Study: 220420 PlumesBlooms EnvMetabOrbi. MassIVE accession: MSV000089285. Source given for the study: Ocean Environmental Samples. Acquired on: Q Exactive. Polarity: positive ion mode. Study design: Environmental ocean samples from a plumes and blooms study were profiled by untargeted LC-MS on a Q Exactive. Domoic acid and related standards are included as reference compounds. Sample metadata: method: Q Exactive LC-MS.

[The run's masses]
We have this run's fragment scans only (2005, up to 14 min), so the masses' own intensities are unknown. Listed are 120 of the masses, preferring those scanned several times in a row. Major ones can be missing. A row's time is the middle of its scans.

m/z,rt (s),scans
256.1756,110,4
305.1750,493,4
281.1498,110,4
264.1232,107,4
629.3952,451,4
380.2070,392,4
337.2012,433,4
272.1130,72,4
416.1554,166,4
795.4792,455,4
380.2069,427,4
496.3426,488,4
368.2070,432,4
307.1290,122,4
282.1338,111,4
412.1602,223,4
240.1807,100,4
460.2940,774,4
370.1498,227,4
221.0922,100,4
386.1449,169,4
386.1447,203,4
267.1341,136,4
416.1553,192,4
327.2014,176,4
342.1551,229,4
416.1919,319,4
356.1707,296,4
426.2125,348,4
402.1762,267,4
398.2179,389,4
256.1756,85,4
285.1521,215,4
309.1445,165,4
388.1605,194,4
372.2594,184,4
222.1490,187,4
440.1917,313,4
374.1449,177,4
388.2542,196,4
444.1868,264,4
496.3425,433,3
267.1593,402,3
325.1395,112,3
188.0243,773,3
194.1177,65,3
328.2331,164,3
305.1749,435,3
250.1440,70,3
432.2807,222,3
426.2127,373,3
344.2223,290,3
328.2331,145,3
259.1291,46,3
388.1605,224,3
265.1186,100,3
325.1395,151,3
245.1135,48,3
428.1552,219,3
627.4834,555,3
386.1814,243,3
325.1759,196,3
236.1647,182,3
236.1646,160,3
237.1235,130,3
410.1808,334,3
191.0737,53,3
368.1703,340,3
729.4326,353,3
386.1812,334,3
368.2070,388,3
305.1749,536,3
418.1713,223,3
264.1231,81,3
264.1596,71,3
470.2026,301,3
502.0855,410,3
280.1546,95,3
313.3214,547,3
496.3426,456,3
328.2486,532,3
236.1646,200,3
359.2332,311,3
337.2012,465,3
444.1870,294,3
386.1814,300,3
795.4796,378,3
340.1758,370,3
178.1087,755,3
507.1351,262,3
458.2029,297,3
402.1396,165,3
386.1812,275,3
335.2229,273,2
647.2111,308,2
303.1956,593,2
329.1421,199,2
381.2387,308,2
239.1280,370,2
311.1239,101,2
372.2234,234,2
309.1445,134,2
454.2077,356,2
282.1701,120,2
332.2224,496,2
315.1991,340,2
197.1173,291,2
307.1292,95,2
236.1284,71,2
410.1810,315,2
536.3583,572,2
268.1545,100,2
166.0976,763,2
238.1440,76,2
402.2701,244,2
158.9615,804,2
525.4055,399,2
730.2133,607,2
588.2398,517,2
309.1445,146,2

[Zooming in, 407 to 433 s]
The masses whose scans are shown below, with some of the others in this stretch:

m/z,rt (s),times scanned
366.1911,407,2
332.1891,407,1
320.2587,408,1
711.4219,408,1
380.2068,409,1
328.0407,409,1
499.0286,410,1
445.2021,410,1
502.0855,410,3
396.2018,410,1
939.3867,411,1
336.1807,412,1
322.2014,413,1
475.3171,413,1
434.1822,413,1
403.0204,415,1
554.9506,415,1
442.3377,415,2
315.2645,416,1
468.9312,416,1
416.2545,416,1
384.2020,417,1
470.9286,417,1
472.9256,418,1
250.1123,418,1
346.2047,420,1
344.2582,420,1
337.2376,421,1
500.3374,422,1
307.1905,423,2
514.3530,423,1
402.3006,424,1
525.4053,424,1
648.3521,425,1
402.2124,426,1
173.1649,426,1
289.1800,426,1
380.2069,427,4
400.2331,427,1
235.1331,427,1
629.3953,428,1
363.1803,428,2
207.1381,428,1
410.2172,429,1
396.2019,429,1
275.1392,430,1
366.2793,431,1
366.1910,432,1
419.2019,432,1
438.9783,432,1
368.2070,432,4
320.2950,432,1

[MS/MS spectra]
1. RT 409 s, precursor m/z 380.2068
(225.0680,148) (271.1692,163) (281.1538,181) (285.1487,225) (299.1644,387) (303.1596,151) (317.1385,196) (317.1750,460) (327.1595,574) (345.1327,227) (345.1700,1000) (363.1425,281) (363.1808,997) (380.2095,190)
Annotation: Ion C20H30NO6+, likely [M+NH4]+ of C20H26O6; structure open. (p = 0.98).
Peak formulas, by exact mass: 271.1692: C18H23O2+; 281.1538: C19H21O2+; 285.1487: C18H21O3+; 299.1644: C19H23O3+; 303.1596: C18H23O4+; 317.1385: C18H21O5+; 317.1750: C19H25O4+; 327.1595: C20H23O4+; 345.1700: C20H25O5+; 363.1808: C20H27O6+; 380.2095: C20H30NO6+ (precursor)

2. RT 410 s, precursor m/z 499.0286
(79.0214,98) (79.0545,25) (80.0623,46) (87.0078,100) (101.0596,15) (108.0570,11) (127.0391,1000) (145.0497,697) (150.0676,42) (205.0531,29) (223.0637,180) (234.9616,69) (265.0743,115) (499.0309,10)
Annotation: Fragments with one fitting formula: 145.0497 C6H9O4+, 127.0391 C6H7O3+, 87.0078 C3H3O3+.

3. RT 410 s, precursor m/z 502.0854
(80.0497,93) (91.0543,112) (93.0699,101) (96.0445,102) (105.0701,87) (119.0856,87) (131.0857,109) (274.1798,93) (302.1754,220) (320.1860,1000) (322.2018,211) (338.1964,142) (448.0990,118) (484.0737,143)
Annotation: Fragments with one fitting formula: 131.0857 C10H11+, 119.0856 C9H11+, 105.0701 C8H9+, 96.0445 C5H6NO+, 93.0699 C7H9+, 91.0543 C7H7+, 80.0497 C5H6N+.

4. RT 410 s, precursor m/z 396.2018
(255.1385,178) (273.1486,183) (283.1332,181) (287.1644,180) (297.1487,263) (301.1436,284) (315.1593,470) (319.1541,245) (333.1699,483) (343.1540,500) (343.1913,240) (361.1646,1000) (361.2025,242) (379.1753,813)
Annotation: Ion C20H30NO7+, likely [M+NH4]+ of C20H26O7; structure open. (p = 0.95).
Peak formulas, by exact mass: 255.1385: C17H19O2+; 273.1486: C17H21O3+; 283.1332: C18H19O3+; 287.1644: C18H23O3+; 297.1487: C19H21O3+; 301.1436: C18H21O4+; 315.1593: C19H23O4+; 319.1541: C18H23O5+; 333.1699: C19H25O5+; 343.1540: C20H23O5+; 361.1646: C20H25O6+; 379.1753: C20H27O7+

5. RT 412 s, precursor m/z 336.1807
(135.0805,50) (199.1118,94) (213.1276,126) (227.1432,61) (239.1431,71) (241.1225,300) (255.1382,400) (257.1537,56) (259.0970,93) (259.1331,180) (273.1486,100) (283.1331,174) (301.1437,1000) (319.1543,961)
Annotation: Level 3: related to the [M+NH4]+ ion of 11a-Hydroxy-4,4,9-trimethyl-9-vinyl-1,2,3,4,9,10,11,11a-octahydrodibenzo[c,e]oxepine-5,7-dione, C=CC1(C)C=C2C(=O)OC(=O)C3=C(CCCC3(C)C)C2(O)CC1, with +O -CH2 (+1.9793 Da). Formula C18H22O5, [M+NH4]+. The scaffold is a hypothesis.
Peak formulas, by exact mass: 199.1118: C14H15O+; 227.1432: C16H19O+; 239.1431: C17H19O+; 241.1225: C16H17O2+; 255.1382: C17H19O2+; 257.1537: C17H21O2+; 273.1486: C17H21O3+; 283.1331: C18H19O3+; 301.1437: C18H21O4+; 319.1543: C18H23O5+

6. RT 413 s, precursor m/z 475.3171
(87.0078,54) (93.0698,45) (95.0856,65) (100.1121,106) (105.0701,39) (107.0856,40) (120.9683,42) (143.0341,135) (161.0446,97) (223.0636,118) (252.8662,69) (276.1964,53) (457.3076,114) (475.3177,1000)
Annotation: Precursor ion composition C27H43N2O5+; no structure assigned.
Peak formulas, by exact mass: 87.0078: C3H3O3+; 93.0698: C7H9+; 95.0856: C7H11+; 100.1121: C6H14N+; 105.0701: C8H9+; 107.0856: C8H11+; 143.0341: C6H7O4+; 161.0446: C6H9O5+; 223.0636: C14H9NO2+•; 276.1964: C17H26NO2+; 457.3076: C27H41N2O4+; 475.3177: C27H43N2O5+ (precursor)

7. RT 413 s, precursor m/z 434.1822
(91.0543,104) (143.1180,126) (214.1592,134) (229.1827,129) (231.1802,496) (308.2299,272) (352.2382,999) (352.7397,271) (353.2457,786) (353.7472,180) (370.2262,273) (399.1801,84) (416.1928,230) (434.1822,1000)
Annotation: Fragments with one fitting formula: 143.1180 C7H15N2O+, 91.0543 C7H7+.

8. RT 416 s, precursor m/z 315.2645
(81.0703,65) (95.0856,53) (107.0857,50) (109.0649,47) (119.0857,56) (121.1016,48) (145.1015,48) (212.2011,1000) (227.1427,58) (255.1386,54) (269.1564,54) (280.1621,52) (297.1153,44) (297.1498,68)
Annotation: The ion is C17H35N2O3+. (p = 1.00). Class: Carboxylic acids and derivatives.
Peak formulas, by exact mass: 81.0703: C6H9+; 95.0856: C7H11+; 107.0857: C8H11+; 109.0649: C7H9O+; 119.0857: C9H11+; 121.1016: C9H13+; 145.1015: C11H13+; 212.2011: C13H26NO+

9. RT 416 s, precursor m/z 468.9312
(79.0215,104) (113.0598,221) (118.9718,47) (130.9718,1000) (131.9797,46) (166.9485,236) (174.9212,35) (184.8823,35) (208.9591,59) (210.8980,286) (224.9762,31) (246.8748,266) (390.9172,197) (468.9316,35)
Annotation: Reads as inorganic or metal-containing ion. (p = 0.65)

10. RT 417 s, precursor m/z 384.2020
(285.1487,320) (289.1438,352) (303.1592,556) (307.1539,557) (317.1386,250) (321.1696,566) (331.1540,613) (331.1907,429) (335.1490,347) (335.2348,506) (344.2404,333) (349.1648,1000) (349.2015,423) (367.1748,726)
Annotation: Ion C19H30NO7+, likely [M+NH4]+ of C19H26O7; structure open. (p = 0.92).
Peak formulas, by exact mass: 285.1487: C18H21O3+; 289.1438: C17H21O4+; 303.1592: C18H23O4+; 307.1539: C17H23O5+; 317.1386: C18H21O5+; 321.1696: C18H25O5+; 331.1540: C19H23O5+; 335.1490: C18H23O6+; 349.1648: C19H25O6+; 367.1748: C19H27O7+

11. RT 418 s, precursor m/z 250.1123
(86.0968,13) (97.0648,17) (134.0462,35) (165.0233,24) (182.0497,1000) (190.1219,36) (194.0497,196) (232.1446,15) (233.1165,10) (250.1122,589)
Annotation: Tentatively N-(3-methylbut-2-enyl)-2-methylsulfanyl-7H-purin-6-amine, CSc1nc(NCC=C(C)C)c2[nH]cnc2n1 (C11H15N5S, [M+H]+). (p = 0.61).
Peak formulas, by exact mass: 182.0497: C6H8N5S+; 194.0497: C7H8N5S+; 250.1122: C11H16N5S+ (precursor)
Possible structures for C11H15N5S [M+H]+ (probability): N-(3-methylbut-2-enyl)-2-methylsulfanyl-7H-purin-6-amine, CSc1nc(NCC=C(C)C)c2[nH]cnc2n1 0.61; none of these 0.39

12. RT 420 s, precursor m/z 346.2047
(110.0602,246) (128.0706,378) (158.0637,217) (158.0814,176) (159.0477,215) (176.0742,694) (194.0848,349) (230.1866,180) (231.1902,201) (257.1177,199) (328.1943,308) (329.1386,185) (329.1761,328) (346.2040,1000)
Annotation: Best ion formula, uncertain: C17H32NO4S+. This spectrum alone may not be enough to confirm it. (p = 0.64).
Peak formulas, by exact mass: 110.0602: C6H8NO+; 128.0706: C6H10NO2+; 158.0637: C7H12NOS+; 158.0814: C7H12NO3+; 159.0477: C7H11O2S+; 176.0742: C7H14NO2S+; 194.0848: C7H16NO3S+; 328.1943: C17H30NO3S+; 346.2040: C17H32NO4S+ (precursor)

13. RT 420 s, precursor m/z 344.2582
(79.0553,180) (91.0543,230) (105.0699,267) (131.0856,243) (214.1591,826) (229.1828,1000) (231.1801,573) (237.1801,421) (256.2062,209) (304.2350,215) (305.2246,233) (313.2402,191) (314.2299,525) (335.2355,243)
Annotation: Best ion formula, uncertain: C22H34NO2+. A better scan would help confirm this. (p = 0.84).
Peak formulas, by exact mass: 91.0543: C7H7+; 105.0699: C8H9+; 131.0856: C10H11+; 214.1591: C15H20N+; 229.1828: C16H23N+•; 256.2062: C18H26N+; 313.2402: C21H31NO+•

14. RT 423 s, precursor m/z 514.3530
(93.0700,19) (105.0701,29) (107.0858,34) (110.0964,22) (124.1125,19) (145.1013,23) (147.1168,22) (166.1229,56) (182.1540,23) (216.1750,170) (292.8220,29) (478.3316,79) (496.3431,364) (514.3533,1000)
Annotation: The ion is C31H48NO5+. (p = 0.97).
Peak formulas, by exact mass: 93.0700: C7H9+; 105.0701: C8H9+; 107.0858: C8H11+; 110.0964: C7H12N+; 124.1125: C8H14N+; 145.1013: C11H13+; 147.1168: C11H15+; 166.1229: C10H16NO+; 182.1540: C11H20NO+; 216.1750: C15H22N+; 478.3316: C31H44NO3+; 496.3431: C31H46NO4+; 514.3533: C31H48NO5+ (precursor)

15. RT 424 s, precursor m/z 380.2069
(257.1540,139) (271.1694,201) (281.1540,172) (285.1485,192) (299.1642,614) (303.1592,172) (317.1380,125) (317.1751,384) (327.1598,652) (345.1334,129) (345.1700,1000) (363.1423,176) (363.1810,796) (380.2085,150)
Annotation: Ion C20H30NO6+, likely [M+NH4]+ of C20H26O6; structure open. (p = 0.98).
Peak formulas, by exact mass: 257.1540: C17H21O2+; 271.1694: C18H23O2+; 281.1540: C19H21O2+; 285.1485: C18H21O3+; 299.1642: C19H23O3+; 303.1592: C18H23O4+; 317.1380: C18H21O5+; 317.1751: C19H25O4+; 327.1598: C20H23O4+; 345.1700: C20H25O5+; 363.1810: C20H27O6+; 380.2085: C20H30NO6+ (precursor)

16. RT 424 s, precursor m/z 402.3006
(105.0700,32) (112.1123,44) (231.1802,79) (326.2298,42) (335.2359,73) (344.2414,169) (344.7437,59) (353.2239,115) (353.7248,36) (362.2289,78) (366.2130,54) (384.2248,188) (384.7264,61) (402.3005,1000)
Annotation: Fragments with one fitting formula: 112.1123 C7H14N+, 105.0700 C8H9+.

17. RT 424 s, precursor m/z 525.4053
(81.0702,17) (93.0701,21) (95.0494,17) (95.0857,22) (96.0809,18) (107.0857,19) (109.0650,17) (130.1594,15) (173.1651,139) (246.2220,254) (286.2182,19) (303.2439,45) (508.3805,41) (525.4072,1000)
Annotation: Best ion formula, uncertain: C33H53N2O3+. (p = 0.83).
Peak formulas, by exact mass: 81.0702: C6H9+; 93.0701: C7H9+; 95.0494: C6H7O+; 95.0857: C7H11+; 96.0809: C6H10N+; 107.0857: C8H11+; 109.0650: C7H9O+; 130.1594: C8H20N+; 173.1651: C9H21N2O+; 246.2220: C17H28N+; 303.2439: C19H31N2O+; 508.3805: C33H50NO3+; 525.4072: C33H53N2O3+ (precursor)

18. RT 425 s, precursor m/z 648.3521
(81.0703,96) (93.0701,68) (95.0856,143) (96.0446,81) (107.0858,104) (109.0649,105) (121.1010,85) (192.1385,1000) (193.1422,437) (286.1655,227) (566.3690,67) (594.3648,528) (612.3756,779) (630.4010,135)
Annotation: Losses from the precursor: HCl to 612.3756. Fragments with one fitting formula: 121.1010 C9H13+, 109.0649 C7H9O+, 107.0858 C8H11+, 96.0446 C5H6NO+, 95.0856 C7H11+, 93.0701 C7H9+, 81.0703 C6H9+.

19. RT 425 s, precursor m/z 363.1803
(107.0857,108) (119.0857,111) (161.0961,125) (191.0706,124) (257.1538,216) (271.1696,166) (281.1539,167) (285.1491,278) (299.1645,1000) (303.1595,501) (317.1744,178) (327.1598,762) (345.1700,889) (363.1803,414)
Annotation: Appears at about the same time as scan 15, and the two masses fit one molecule, C20H26O6, as [M+NH4]+ there and [M+H]+ here. That would make the ion C20H27O6+.
Peak formulas, by exact mass: 107.0857: C8H11+; 119.0857: C9H11+; 161.0961: C11H13O+; 191.0706: C11H11O3+; 257.1538: C17H21O2+; 271.1696: C18H23O2+; 281.1539: C19H21O2+; 285.1491: C18H21O3+; 299.1645: C19H23O3+; 303.1595: C18H23O4+; 317.1744: C19H25O4+; 327.1598: C20H23O4+; 345.1700: C20H25O5+; 363.1803: C20H27O6+ (precursor)

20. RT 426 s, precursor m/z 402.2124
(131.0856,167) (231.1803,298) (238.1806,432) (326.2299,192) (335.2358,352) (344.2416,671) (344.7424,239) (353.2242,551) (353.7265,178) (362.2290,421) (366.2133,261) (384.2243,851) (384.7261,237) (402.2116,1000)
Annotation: Best ion formula, uncertain: C19H32NO8+. Another ion of the same compound would help confirm this.

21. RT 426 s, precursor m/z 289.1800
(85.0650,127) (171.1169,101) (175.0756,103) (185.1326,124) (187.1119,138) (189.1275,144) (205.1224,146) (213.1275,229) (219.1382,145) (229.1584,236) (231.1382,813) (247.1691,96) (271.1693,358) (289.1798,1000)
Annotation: The ion is C18H25O3+. (p = 1.00).
Peak formulas, by exact mass: 85.0650: C5H9O+; 171.1169: C13H15+; 175.0756: C11H11O2+; 185.1326: C14H17+; 187.1119: C13H15O+; 189.1275: C13H17O+; 205.1224: C13H17O2+; 213.1275: C15H17O+; 219.1382: C14H19O2+; 229.1584: C16H21O+; 231.1382: C15H19O2+; 247.1691: C16H23O2+; 271.1693: C18H23O2+; 289.1798: C18H25O3+ (precursor)

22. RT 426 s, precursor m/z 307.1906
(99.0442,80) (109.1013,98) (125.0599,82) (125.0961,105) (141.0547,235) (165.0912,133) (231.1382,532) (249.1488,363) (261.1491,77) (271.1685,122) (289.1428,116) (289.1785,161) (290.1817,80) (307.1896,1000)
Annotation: The ion is C18H27O4+. (p = 1.00).
Peak formulas, by exact mass: 99.0442: C5H7O2+; 109.1013: C8H13+; 125.0599: C7H9O2+; 125.0961: C8H13O+; 141.0547: C7H9O3+; 165.0912: C10H13O2+; 231.1382: C15H19O2+; 249.1488: C15H21O3+; 261.1491: C16H21O3+; 307.1896: C18H27O4+ (precursor)

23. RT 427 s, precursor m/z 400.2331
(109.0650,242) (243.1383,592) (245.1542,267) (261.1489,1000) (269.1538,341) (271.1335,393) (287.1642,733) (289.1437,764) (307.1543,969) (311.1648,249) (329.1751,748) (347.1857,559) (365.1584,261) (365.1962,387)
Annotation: Ion C20H34NO7+, likely [M+NH4]+ of C20H30O7; structure open. (p = 0.94).
Peak formulas, by exact mass: 109.0650: C7H9O+; 269.1538: C18H21O2+; 271.1335: C17H19O3+; 287.1642: C18H23O3+; 289.1437: C17H21O4+; 307.1543: C17H23O5+; 311.1648: C20H23O3+; 329.1751: C20H25O4+; 347.1857: C20H27O5+; 365.1962: C20H29O6+

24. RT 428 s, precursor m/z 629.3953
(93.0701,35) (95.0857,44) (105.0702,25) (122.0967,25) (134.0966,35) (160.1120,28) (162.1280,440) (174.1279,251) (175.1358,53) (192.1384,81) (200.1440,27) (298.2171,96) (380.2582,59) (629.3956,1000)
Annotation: Candidate ion formulas, none certain: C39H53N2O5+ 0.43. Fragments with one fitting formula: 174.1279 C12H16N+, 162.1280 C11H16N+, 160.1120 C11H14N+, 134.0966 C9H12N+, 122.0967 C8H12N+, 105.0702 C8H9+, 95.0857 C7H11+, 93.0701 C7H9+.

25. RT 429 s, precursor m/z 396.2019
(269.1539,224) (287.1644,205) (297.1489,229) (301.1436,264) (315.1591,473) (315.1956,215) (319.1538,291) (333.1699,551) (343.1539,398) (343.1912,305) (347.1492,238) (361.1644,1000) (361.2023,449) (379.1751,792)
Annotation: Ion C20H30NO7+, likely [M+NH4]+ of C20H26O7; structure open. (p = 0.99).
Peak formulas, by exact mass: 269.1539: C18H21O2+; 287.1644: C18H23O3+; 297.1489: C19H21O3+; 301.1436: C18H21O4+; 315.1591: C19H23O4+; 319.1538: C18H23O5+; 333.1699: C19H25O5+; 343.1539: C20H23O5+; 347.1492: C19H23O6+; 361.1644: C20H25O6+; 379.1751: C20H27O7+

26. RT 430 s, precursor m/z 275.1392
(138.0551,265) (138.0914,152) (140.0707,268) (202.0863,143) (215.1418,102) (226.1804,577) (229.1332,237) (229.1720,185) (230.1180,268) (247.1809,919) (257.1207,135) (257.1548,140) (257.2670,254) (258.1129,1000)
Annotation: Ion C15H19N2O3+, likely [M+H]+ of C15H18N2O3; structure open. (p = 0.78).
Peak formulas, by exact mass: 138.0551: C7H8NO2+; 138.0914: C8H12NO+; 140.0707: C7H10NO2+; 202.0863: C12H12NO2+; 229.1332: C14H17N2O+; 230.1180: C14H16NO2+; 258.1129: C15H16NO3+

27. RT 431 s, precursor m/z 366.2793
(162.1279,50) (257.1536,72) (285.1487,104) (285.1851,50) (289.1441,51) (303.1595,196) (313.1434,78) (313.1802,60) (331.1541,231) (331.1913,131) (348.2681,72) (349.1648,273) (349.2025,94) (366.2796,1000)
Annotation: Losses from the precursor: H2O to 348.2681. Fragments with one fitting formula: 162.1279 C11H16N+.

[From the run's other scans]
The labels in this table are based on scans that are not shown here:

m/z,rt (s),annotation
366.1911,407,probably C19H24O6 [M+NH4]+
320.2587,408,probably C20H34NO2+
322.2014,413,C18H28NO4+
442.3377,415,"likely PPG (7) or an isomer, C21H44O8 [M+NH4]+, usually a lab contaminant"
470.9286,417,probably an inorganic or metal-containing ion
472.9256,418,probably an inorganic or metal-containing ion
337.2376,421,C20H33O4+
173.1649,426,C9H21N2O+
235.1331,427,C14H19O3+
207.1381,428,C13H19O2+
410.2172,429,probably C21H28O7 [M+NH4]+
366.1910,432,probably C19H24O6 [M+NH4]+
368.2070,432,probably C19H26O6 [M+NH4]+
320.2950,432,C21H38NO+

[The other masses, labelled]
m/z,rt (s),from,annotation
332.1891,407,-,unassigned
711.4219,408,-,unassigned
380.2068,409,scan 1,probably C20H26O6 [M+NH4]+
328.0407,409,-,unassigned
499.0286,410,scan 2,unassigned
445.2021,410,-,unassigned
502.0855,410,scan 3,unassigned
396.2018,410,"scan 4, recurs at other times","probably C20H26O7 [M+NH4]+ (perhaps background, or a peak's tail)"
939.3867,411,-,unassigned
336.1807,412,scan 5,probably C18H22O5 [M+NH4]+
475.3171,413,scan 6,C27H43N2O5+
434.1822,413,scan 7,unassigned
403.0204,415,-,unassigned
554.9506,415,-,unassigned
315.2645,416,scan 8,C17H35N2O3+
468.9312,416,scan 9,probably an inorganic or metal-containing ion
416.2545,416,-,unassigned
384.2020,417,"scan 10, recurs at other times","probably C19H26O7 [M+NH4]+ (perhaps background, or a peak's tail)"
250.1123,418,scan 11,"tentatively N-(3-methylbut-2-enyl)-2-methylsulfanyl-7H-purin-6-amine, C11H15N5S [M+H]+"
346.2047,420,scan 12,tentatively C17H32NO4S+
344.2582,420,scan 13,tentatively C22H34NO2+
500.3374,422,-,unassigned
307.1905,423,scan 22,C18H27O4+
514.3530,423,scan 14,C31H48NO5+
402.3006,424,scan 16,unassigned
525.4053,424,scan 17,tentatively C33H53N2O3+
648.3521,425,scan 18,unassigned
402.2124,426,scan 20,tentatively C19H32NO8+
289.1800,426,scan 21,C18H25O3+
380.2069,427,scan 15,probably C20H26O6 [M+NH4]+
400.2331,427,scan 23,probably C20H30O7 [M+NH4]+
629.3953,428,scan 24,unassigned
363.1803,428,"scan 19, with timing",probably [M+H]+ of the molecule that gives 380.2069 (C20H26O6)
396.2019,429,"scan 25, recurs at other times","probably C20H26O7 [M+NH4]+ (perhaps background, or a peak's tail)"
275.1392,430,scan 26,probably C15H18N2O3 [M+H]+
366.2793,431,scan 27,unassigned
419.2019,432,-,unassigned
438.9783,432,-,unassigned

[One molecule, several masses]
- At 427 s, 2 masses probably come from one molecule, C20H26O6: 380.2069 [M+NH4]+ and 363.1803 [M+H]+.